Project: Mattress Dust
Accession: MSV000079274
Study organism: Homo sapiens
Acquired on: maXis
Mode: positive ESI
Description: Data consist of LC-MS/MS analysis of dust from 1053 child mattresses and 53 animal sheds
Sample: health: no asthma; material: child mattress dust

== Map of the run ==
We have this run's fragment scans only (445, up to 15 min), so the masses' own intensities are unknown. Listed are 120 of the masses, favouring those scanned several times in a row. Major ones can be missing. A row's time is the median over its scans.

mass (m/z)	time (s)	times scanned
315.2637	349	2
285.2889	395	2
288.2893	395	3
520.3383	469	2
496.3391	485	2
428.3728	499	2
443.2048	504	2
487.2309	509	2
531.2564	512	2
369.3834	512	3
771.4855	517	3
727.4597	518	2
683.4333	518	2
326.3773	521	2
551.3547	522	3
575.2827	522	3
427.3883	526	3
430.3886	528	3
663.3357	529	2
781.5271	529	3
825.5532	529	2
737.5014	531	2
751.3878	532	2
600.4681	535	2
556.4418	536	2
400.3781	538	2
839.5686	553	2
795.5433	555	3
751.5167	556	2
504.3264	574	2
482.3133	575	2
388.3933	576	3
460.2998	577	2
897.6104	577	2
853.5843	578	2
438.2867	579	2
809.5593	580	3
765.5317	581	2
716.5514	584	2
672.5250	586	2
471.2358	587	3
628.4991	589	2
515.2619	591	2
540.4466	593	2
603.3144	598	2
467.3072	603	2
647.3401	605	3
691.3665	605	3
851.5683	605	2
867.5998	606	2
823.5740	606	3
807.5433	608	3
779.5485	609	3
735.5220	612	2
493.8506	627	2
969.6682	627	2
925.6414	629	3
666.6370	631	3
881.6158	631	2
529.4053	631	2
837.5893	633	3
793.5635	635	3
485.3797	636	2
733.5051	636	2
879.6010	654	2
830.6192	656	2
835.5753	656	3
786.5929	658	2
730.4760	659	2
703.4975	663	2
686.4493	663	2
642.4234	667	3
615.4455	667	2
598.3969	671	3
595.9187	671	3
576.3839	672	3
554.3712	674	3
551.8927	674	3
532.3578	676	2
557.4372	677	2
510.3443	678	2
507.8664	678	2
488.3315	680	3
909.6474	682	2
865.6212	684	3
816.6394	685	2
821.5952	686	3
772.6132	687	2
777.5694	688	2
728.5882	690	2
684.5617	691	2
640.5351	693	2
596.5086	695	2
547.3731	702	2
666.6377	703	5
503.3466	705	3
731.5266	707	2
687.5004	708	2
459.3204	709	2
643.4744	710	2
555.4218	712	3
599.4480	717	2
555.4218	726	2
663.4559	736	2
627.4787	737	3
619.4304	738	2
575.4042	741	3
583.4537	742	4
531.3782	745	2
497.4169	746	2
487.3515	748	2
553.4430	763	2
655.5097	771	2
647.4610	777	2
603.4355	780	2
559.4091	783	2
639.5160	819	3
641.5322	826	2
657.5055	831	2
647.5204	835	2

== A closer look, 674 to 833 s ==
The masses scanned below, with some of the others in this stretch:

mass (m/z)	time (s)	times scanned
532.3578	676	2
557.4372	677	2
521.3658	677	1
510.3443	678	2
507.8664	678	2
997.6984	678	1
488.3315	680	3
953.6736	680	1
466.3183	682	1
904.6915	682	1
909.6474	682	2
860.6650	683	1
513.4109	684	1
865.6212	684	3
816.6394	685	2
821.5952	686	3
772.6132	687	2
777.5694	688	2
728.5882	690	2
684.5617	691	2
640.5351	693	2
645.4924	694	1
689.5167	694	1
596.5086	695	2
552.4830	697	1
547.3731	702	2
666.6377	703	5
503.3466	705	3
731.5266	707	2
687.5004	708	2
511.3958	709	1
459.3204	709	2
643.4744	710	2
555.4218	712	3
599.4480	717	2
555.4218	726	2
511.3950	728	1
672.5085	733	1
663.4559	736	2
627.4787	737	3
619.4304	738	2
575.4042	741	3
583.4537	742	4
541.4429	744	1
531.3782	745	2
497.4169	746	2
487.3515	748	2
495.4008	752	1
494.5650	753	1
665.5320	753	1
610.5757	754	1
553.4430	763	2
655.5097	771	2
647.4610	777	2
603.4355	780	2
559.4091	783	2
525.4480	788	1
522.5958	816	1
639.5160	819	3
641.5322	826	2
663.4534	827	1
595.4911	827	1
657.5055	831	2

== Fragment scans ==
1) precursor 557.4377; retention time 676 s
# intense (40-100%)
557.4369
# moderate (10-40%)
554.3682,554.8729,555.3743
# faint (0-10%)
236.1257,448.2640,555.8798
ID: Ion formula probably C30H62NaO7+. Another ion of the same compound would help confirm this.

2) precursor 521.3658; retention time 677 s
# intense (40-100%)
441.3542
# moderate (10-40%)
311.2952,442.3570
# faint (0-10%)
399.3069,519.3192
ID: Formula candidates: C34H49O4+, score 0.09. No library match.

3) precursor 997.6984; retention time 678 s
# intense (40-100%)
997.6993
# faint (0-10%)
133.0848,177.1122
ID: Ion C50H102NaO17+, likely [M+Na]+ of C50H102O17; structure open. Another ion of the same compound would help confirm this.
Peaks: 133.0848: C6H13O3+; 177.1122: C8H17O4+; 997.6993: precursor

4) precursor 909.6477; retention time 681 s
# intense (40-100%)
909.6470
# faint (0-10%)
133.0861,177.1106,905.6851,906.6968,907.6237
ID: Ion formula probably C46H94NaO15+. Another ion of the same compound would help confirm this.

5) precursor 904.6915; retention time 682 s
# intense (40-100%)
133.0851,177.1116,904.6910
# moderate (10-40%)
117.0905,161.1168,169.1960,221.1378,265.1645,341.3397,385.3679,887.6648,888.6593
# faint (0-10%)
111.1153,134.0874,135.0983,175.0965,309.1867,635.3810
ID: Tentatively CCCCCCCCCCCCCCCCCCOCCOCCOCCOCCOCCOCCOCCOCCOCCOCCOCCOCCOCCOCCO or a related isomer (C46H94O15, [M+NH4]+).
Peaks: 111.1153: C8H15+; 117.0905: C6H13O2+; 133.0851: C6H13O3+; 161.1168: C8H17O3+; 169.1960: C12H25+; 175.0965: C8H15O4+; 177.1116: C8H17O4+; 221.1378: C10H21O5+; 265.1645: C12H25O6+; 309.1867: C21H25O2+; 341.3397: C22H45O2+; 385.3679: C24H49O3+; 635.3810: C28H59O15+; 887.6648: C46H95O15+ loss of NH3; 888.6593: C45H94NO15+ loss of CH4; 904.6910: precursor
Candidates for C46H94O15 [M+NH4]+, with the chance of each: 0.35 CCCCCCCCCCCCCCCCCCOCCOCCOCCOCCOCCOCCOCCOCCOCCOCCOCCOCCOCCOCCO; 0.65 something else

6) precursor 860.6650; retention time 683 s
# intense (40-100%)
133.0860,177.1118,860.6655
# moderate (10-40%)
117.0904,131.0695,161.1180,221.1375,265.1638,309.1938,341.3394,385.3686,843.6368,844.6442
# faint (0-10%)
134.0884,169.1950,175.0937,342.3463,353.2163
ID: Ion C44H94NO14+, likely [M+NH4]+ of C44H90O14; structure open.
Peaks: 117.0904: C6H13O2+; 131.0695: C6H11O3+; 133.0860: C6H13O3+; 161.1180: C8H17O3+; 169.1950: C12H25+; 177.1118: C8H17O4+; 221.1375: C10H21O5+; 265.1638: C12H25O6+; 341.3394: C22H45O2+; 353.2163: C16H33O8+; 385.3686: C24H49O3+; 843.6368: C44H91O14+ loss of NH3; 844.6442: C43H90NO14+ loss of CH4; 860.6655: precursor
Candidates for C44H90O14 [M+NH4]+, with the chance of each: 0.33 CCCCCCCCCCCCCCCCCCOCCOCCOCCOCCOCCOCCOCCOCCOCCOCCOCCOCCOCCO; 0.67 something else

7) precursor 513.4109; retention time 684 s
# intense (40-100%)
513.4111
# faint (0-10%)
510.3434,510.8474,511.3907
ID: Composition C28H58NaO6+; not identified further. Another ion of the same compound would help confirm this.

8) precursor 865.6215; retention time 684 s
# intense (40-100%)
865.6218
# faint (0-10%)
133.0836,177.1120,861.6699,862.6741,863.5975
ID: Appears at about the same time as scan 6, and the two masses fit one molecule, C44H90O14, as [M+NH4]+ there and [M+Na]+ here. That would make the ion C44H90NaO14+.

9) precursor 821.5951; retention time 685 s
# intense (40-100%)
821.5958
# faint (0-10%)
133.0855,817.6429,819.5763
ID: Composition C42H86NaO13+; not identified further. Another ion of the same compound would help confirm this.

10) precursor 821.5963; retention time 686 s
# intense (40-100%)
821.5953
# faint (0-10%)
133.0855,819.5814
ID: Ion formula probably C42H86NaO13+.
Peaks: 133.0855: C6H13O3+; 821.5953: precursor
Candidates for C42H86O13 [M+Na]+, with the chance of each: 0.13 CCCCCCCCCCCCCCCCCCOCCOCCOCCOCCOCCOCCOCCOCCOCCOCCOCCOCCO; 0.07 CCCCCCCCCCCCOCC(C)OCC(C)OCC(C)OCC(C)OCC(C)OCC(C)OCCOCCOCCOCCOCCOCCO; 0.80 something else

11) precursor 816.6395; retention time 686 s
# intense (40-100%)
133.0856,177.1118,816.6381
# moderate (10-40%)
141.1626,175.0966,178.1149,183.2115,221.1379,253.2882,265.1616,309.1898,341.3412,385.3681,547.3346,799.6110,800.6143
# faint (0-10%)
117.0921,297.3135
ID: Tentatively CCCCCCCCCCCCCCCCCCOCCOCCOCCOCCOCCOCCOCCOCCOCCOCCOCCOCCO or a related isomer (C42H86O13, [M+NH4]+).
Peaks: 117.0921: C6H13O2+; 133.0856: C6H13O3+; 141.1626: C10H21+; 175.0966: C8H15O4+; 177.1118: C8H17O4+; 183.2115: C13H27+; 221.1379: C10H21O5+; 253.2882: C18H37+; 297.3135: C20H41O+; 309.1898: C14H29O7+; 341.3412: C22H45O2+; 385.3681: C24H49O3+; 547.3346: C24H51O13+; 799.6110: C42H87O13+ loss of NH3; 800.6143: C41H86NO13+ loss of CH4; 816.6381: precursor
Candidates for C42H86O13 [M+NH4]+, with the chance of each: 0.40 CCCCCCCCCCCCCCCCCCOCCOCCOCCOCCOCCOCCOCCOCCOCCOCCOCCOCCO; 0.03 CC(CCC(COCCOCCOCCOCCOCCOCCOCCOCCOCCOCCOCCOCCO)C(C)CC(C)(C)C)CC(C)(C)C; 0.57 something else

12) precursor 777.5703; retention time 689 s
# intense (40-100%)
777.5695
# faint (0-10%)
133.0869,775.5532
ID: Composition C40H82NaO12+; not identified further. Another ion of the same compound would help confirm this.

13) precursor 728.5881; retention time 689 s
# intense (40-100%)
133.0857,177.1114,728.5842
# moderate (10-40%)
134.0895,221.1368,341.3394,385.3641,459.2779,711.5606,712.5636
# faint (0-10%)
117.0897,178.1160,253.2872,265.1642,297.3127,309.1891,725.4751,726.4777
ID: Tentatively CCCCCCCCCCCCCCCCCCOCCOCCOCCOCCOCCOCCOCCOCCOCCOCCO or a related isomer (C38H78O11, [M+NH4]+).
Peaks: 117.0897: C6H13O2+; 253.2872: C18H37+; 265.1642: C12H25O6+; 297.3127: C20H41O+; 309.1891: C14H29O7+; 341.3394: C22H45O2+; 385.3641: C24H49O3+; 459.2779: C20H43O11+; 711.5606: C38H79O11+ loss of NH3; 728.5842: precursor
Candidates for C38H78O11 [M+NH4]+, with the chance of each: 0.38 CCCCCCCCCCCCCCCCCCOCCOCCOCCOCCOCCOCCOCCOCCOCCOCCO; 0.62 something else

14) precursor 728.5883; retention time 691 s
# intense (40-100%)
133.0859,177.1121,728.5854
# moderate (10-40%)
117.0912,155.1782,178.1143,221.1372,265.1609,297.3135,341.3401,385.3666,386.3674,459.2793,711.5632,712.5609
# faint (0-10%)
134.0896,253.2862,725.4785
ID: Tentatively CCCCCCCCCCCCCCCCCCOCCOCCOCCOCCOCCOCCOCCOCCOCCOCCO or a related isomer (C38H78O11, [M+NH4]+). Class: Organooxygen compounds.
Peaks: 117.0912: C6H13O2+; 155.1782: C11H23+; 253.2862: C18H37+; 265.1609: C19H21O+; 297.3135: C20H41O+; 341.3401: C22H45O2+; 385.3666: C24H49O3+; 459.2793: C20H43O11+; 711.5632: C38H79O11+ loss of NH3; 712.5609: C37H78NO11+ loss of CH4; 728.5854: precursor
Candidates for C38H78O11 [M+NH4]+, with the chance of each: 0.38 CCCCCCCCCCCCCCCCCCOCCOCCOCCOCCOCCOCCOCCOCCOCCOCCO; 0.62 something else

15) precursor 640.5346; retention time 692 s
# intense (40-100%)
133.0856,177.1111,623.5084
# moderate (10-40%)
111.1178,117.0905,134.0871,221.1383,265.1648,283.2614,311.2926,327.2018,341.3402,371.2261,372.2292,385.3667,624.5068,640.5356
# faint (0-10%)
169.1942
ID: Tentatively CCCCCCCCCCCCCCCCCCOCCOCCOCCOCCOCCOCCOCCOCCO or a related isomer (C34H70O9, [M+NH4]+).
Peaks: 111.1178: C8H15+; 117.0905: C6H13O2+; 169.1942: C12H25+; 265.1648: C12H25O6+; 283.2614: C18H35O2+; 311.2926: C20H39O2+; 327.2018: C14H31O8+; 341.3402: C22H45O2+; 371.2261: C16H35O9+; 623.5084: C34H71O9+ loss of NH3; 624.5068: C33H70NO9+ loss of CH4; 640.5356: precursor

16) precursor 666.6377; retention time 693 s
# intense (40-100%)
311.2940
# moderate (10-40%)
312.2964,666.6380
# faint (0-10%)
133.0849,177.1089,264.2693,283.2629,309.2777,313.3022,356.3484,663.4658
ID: Ion formula probably C42H84NO4+.
Peaks: 309.2777: C20H37O2+; 311.2940: C20H39O2+; 666.6380: precursor

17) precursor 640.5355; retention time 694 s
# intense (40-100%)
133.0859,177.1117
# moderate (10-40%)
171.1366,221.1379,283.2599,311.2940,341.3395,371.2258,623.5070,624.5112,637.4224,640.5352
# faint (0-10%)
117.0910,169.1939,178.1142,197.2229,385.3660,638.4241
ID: Tentatively CCCCCCCCCCCCCCCCCCOCCOCCOCCOCCOCCOCCOCCOCCO or a related isomer (C34H70O9, [M+NH4]+).
Peaks: 117.0910: C6H13O2+; 169.1939: C12H25+; 171.1366: C10H19O2+; 283.2599: C18H35O2+; 311.2940: C20H39O2+; 341.3395: C22H45O2+; 371.2258: C16H35O9+; 623.5070: C34H71O9+ loss of NH3; 640.5352: precursor

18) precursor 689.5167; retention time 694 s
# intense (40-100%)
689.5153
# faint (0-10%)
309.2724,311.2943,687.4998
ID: Composition C36H74NaO10+; not identified further. Another ion of the same compound would help confirm this.

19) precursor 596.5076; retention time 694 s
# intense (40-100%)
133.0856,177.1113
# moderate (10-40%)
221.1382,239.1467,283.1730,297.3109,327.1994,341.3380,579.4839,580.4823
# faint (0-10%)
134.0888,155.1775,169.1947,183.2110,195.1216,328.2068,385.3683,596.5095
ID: Tentatively CCCCCCCCCCCCCCCCCCOCCOCCOCCOCCOCCOCCOCCO or a related isomer (C32H66O8, [M+NH4]+). Class: Organooxygen compounds.
Peaks: 155.1775: C11H23+; 169.1947: C12H25+; 183.2110: C13H27+; 195.1216: C8H19O5+; 239.1467: C10H23O6+; 283.1730: C12H27O7+; 327.1994: C14H31O8+; 579.4839: C32H67O8+ loss of NH3; 580.4823: C31H66NO8+ loss of CH4; 596.5095: precursor

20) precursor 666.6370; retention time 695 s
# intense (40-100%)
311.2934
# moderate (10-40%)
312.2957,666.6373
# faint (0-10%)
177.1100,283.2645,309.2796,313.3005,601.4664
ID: Ion formula probably C42H84NO4+.
Peaks: 311.2934: C20H39O2+; 666.6373: precursor

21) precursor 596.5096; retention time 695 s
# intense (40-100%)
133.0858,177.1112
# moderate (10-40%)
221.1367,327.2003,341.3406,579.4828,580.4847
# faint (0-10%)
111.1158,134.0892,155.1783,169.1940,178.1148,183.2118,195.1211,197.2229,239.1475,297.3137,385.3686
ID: Tentatively CCCCCCCCCCCCCCCCCCOCCOCCOCCOCCOCCOCCOCCO or a related isomer (C32H66O8, [M+NH4]+).
Peaks: 111.1158: C8H15+; 155.1783: C11H23+; 169.1940: C12H25+; 183.2118: C13H27+; 195.1211: C8H19O5+; 239.1475: C10H23O6+; 297.3137: C20H41O+; 327.2003: C14H31O8+; 579.4828: C32H67O8+ loss of NH3

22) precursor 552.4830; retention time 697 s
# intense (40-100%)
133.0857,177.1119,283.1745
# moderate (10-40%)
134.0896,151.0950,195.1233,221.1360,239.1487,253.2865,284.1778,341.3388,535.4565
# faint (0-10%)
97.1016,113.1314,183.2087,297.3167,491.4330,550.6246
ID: Tentatively CCCCCCCCCCCCCCCCCCOCCOCCOCCOCCOCCOCCO or a related isomer (C30H62O7, [M+NH4]+).
Peaks: 97.1016: C7H13+; 113.1314: C8H17+; 151.0950: C6H15O4+; 183.2087: C13H27+; 195.1233: C8H19O5+; 239.1487: C10H23O6+; 253.2865: C18H37+; 283.1745: C12H27O7+; 297.3167: C20H41O+; 491.4330: C28H59O6+ loss of C2H7NO; 535.4565: C30H63O7+ loss of NH3
Candidates for C30H62O7 [M+NH4]+, with the chance of each: 0.41 CCCCCCCCCCCCCCCCCCOCCOCCOCCOCCOCCOCCO; 0.59 something else

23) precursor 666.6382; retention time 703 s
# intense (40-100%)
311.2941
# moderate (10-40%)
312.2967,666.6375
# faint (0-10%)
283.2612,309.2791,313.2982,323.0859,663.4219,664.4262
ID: Ion formula probably C42H84NO4+.
Peaks: 309.2791: C20H37O2+; 311.2941: C20H39O2+; 666.6375: precursor

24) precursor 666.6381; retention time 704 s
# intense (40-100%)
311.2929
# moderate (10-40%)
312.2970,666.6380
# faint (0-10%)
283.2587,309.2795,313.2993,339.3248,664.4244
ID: Ion formula probably C42H84NO4+.
Peaks: 309.2795: C20H37O2+; 311.2929: C20H39O2+; 666.6380: precursor

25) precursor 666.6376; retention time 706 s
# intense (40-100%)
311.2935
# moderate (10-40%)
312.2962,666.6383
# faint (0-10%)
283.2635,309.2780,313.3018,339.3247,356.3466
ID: Ion formula probably C42H84NO4+.
Peaks: 311.2935: C20H39O2+; 666.6383: precursor

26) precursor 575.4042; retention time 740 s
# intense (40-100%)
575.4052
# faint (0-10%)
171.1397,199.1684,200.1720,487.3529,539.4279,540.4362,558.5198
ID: Neutral losses: HCl to 539.4279. Low-mass fragments fit 171.1397 C10H19O2+. No formula scored well. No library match.

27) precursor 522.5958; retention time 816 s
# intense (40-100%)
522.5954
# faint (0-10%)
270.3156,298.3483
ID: Ion C36H76N+, likely [M]+ of C36H76N; structure open. Class: Organonitrogen compounds.
Peaks: 270.3156: C18H40N+; 298.3483: C20H44N+; 522.5954: precursor
Candidates for C36H76N [M]+, with the chance of each: 0.61 hexadecyl-dimethyl-octadecylazanium, CCCCCCCCCCCCCCCCCC[N+](C)(C)CCCCCCCCCCCCCCCC; 0.39 something else

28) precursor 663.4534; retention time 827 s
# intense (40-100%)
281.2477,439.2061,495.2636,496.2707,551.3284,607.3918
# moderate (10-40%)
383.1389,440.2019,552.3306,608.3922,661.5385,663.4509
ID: Tris(2,4-di-tert-butylphenyl)phosphate, C42H63O4P, [M+H]+, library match (level 2). SMILES CC(C)(C)c1ccc(OP(=O)(Oc2ccc(C(C)(C)C)cc2C(C)(C)C)Oc2ccc(C(C)(C)C)cc2C(C)(C)C)c(C(C)(C)C)c1.
Peaks: 383.1389: C22H24O4P+; 439.2061: C26H32O4P+; 495.2636: C30H40O4P+; 551.3284: C34H48O4P+; 607.3918: C38H56O4P+ loss of C4H8; 663.4509: precursor

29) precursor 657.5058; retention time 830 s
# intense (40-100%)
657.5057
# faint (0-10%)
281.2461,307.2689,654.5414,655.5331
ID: Ion formula probably C39H70NaO6+.

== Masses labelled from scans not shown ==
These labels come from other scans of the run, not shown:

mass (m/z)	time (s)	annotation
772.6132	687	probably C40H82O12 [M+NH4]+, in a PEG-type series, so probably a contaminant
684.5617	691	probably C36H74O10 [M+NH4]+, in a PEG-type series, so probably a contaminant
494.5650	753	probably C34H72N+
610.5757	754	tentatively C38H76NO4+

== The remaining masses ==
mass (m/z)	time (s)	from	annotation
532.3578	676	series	likely a PEG-type polymer or detergent, one of a series with steps of C2H4O
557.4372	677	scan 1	tentatively C30H62NaO7+
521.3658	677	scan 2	not assigned
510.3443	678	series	likely a PEG-type polymer or detergent, one of a series with steps of C2H4O
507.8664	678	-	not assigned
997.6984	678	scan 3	probably C50H102O17 [M+Na]+
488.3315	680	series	likely a PEG-type polymer or detergent, one of a series with steps of C2H4O
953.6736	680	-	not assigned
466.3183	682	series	likely a PEG-type polymer or detergent, one of a series with steps of C2H4O
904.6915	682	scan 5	tentatively CCCCCCCCCCCCCCCCCCOCCOCCOCCOCCOCCOCCOCCOCCOCCOCCOCCOCCOCCOCCO or an isomer, C46H94O15 [M+NH4]+, usually a lab contaminant
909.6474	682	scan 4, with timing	probably [M+Na]+ of the molecule that gives 904.6915 (C46H94O15), usually a lab contaminant
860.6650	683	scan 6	probably C44H90O14 [M+NH4]+, in a PEG-type series, so probably a contaminant
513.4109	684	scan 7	probably C28H58NaO6+
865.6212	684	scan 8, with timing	probably [M+Na]+ of the molecule that gives 860.6650 (C44H90O14), in a PEG-type series, so probably a contaminant
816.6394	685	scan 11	tentatively CCCCCCCCCCCCCCCCCCOCCOCCOCCOCCOCCOCCOCCOCCOCCOCCOCCOCCO or an isomer, C42H86O13 [M+NH4]+, usually a lab contaminant
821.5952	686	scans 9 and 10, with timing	probably [M+Na]+ of the molecule that gives 816.6394 (C42H86O13), usually a lab contaminant
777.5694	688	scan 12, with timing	probably [M+Na]+ of the molecule that gives 772.6132 (C40H82O12), in a PEG-type series, so probably a contaminant
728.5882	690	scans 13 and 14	tentatively CCCCCCCCCCCCCCCCCCOCCOCCOCCOCCOCCOCCOCCOCCOCCOCCO or an isomer, C38H78O11 [M+NH4]+, usually a lab contaminant
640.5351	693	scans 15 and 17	tentatively CCCCCCCCCCCCCCCCCCOCCOCCOCCOCCOCCOCCOCCOCCO or an isomer, C34H70O9 [M+NH4]+, usually a lab contaminant
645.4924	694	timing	probably [M+Na]+ of the molecule that gives 640.5351 (tentatively CCCCCCCCCCCCCCCCCCOCCOCCOCCOCCOCCOCCOCCOCCO or an isomer), usually a lab contaminant
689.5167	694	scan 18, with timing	probably [M+Na]+ of the molecule that gives 684.5617 (C36H74O10), in a PEG-type series, so probably a contaminant
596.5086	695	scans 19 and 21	tentatively CCCCCCCCCCCCCCCCCCOCCOCCOCCOCCOCCOCCOCCO or an isomer, C32H66O8 [M+NH4]+, usually a lab contaminant
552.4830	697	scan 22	tentatively CCCCCCCCCCCCCCCCCCOCCOCCOCCOCCOCCOCCO or an isomer, C30H62O7 [M+NH4]+, usually a lab contaminant
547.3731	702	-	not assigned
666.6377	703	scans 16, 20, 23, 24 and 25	tentatively C42H84NO4+
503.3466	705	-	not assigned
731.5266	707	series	likely a PEG-type polymer or detergent, one of a series with steps of C2H4O
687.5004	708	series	likely a PEG-type polymer or detergent, one of a series with steps of C2H4O
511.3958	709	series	likely a PEG-type polymer or detergent, one of a series with steps of C2H4O
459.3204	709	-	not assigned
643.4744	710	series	likely a PEG-type polymer or detergent, one of a series with steps of C2H4O
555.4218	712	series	likely a PEG-type polymer or detergent, one of a series with steps of C2H4O
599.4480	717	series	likely a PEG-type polymer or detergent, one of a series with steps of C2H4O
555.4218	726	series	likely a PEG-type polymer or detergent, one of a series with steps of C2H4O
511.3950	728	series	likely a PEG-type polymer or detergent, one of a series with steps of C2H4O
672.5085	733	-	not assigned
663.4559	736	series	likely a PEG-type polymer or detergent, one of a series with steps of C2H4O
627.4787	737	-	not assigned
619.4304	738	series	likely a PEG-type polymer or detergent, one of a series with steps of C2H4O
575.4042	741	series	likely a PEG-type polymer or detergent, one of a series with steps of C2H4O
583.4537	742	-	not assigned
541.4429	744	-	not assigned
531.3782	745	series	likely a PEG-type polymer or detergent, one of a series with steps of C2H4O
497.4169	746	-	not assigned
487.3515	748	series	likely a PEG-type polymer or detergent, one of a series with steps of C2H4O
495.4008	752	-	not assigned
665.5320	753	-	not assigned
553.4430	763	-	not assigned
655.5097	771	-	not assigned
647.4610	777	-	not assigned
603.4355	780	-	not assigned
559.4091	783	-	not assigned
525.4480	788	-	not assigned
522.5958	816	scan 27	probably C36H76N [M]+
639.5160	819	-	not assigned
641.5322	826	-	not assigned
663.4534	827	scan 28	putatively Tris(2,4-di-tert-butylphenyl)phosphate, C42H63O4P [M+H]+, usually a lab contaminant
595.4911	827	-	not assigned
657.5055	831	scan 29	tentatively C39H70NaO6+

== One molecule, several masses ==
- At 682 s, 2 masses probably come from one molecule, tentatively CCCCCCCCCCCCCCCCCCOCCOCCOCCOCCOCCOCCOCCOCCOCCOCCOCCOCCOCCOCCO or an isomer (C46H94O15), usually a lab contaminant: 904.6915 [M+NH4]+ and 909.6474 [M+Na]+.
- At 683 s, 2 masses probably come from one molecule, C44H90O14, in a PEG-type series, so probably a contaminant: 860.6650 [M+NH4]+ and 865.6212 [M+Na]+.
- At 685 s, 2 masses probably come from one molecule, tentatively CCCCCCCCCCCCCCCCCCOCCOCCOCCOCCOCCOCCOCCOCCOCCOCCOCCOCCO or an isomer (C42H86O13), usually a lab contaminant: 816.6394 [M+NH4]+ and 821.5952 [M+Na]+.
- At 687 s, 2 masses probably come from one molecule, C40H82O12, in a PEG-type series, so probably a contaminant: 772.6132 [M+NH4]+ and 777.5694 [M+Na]+.
- At 691 s, 2 masses probably come from one molecule, C36H74O10, in a PEG-type series, so probably a contaminant: 684.5617 [M+NH4]+ and 689.5167 [M+Na]+.
- At 693 s, 2 masses probably come from one molecule, tentatively CCCCCCCCCCCCCCCCCCOCCOCCOCCOCCOCCOCCOCCOCCO or an isomer (C34H70O9), usually a lab contaminant: 640.5351 [M+NH4]+ and 645.4924 [M+Na]+.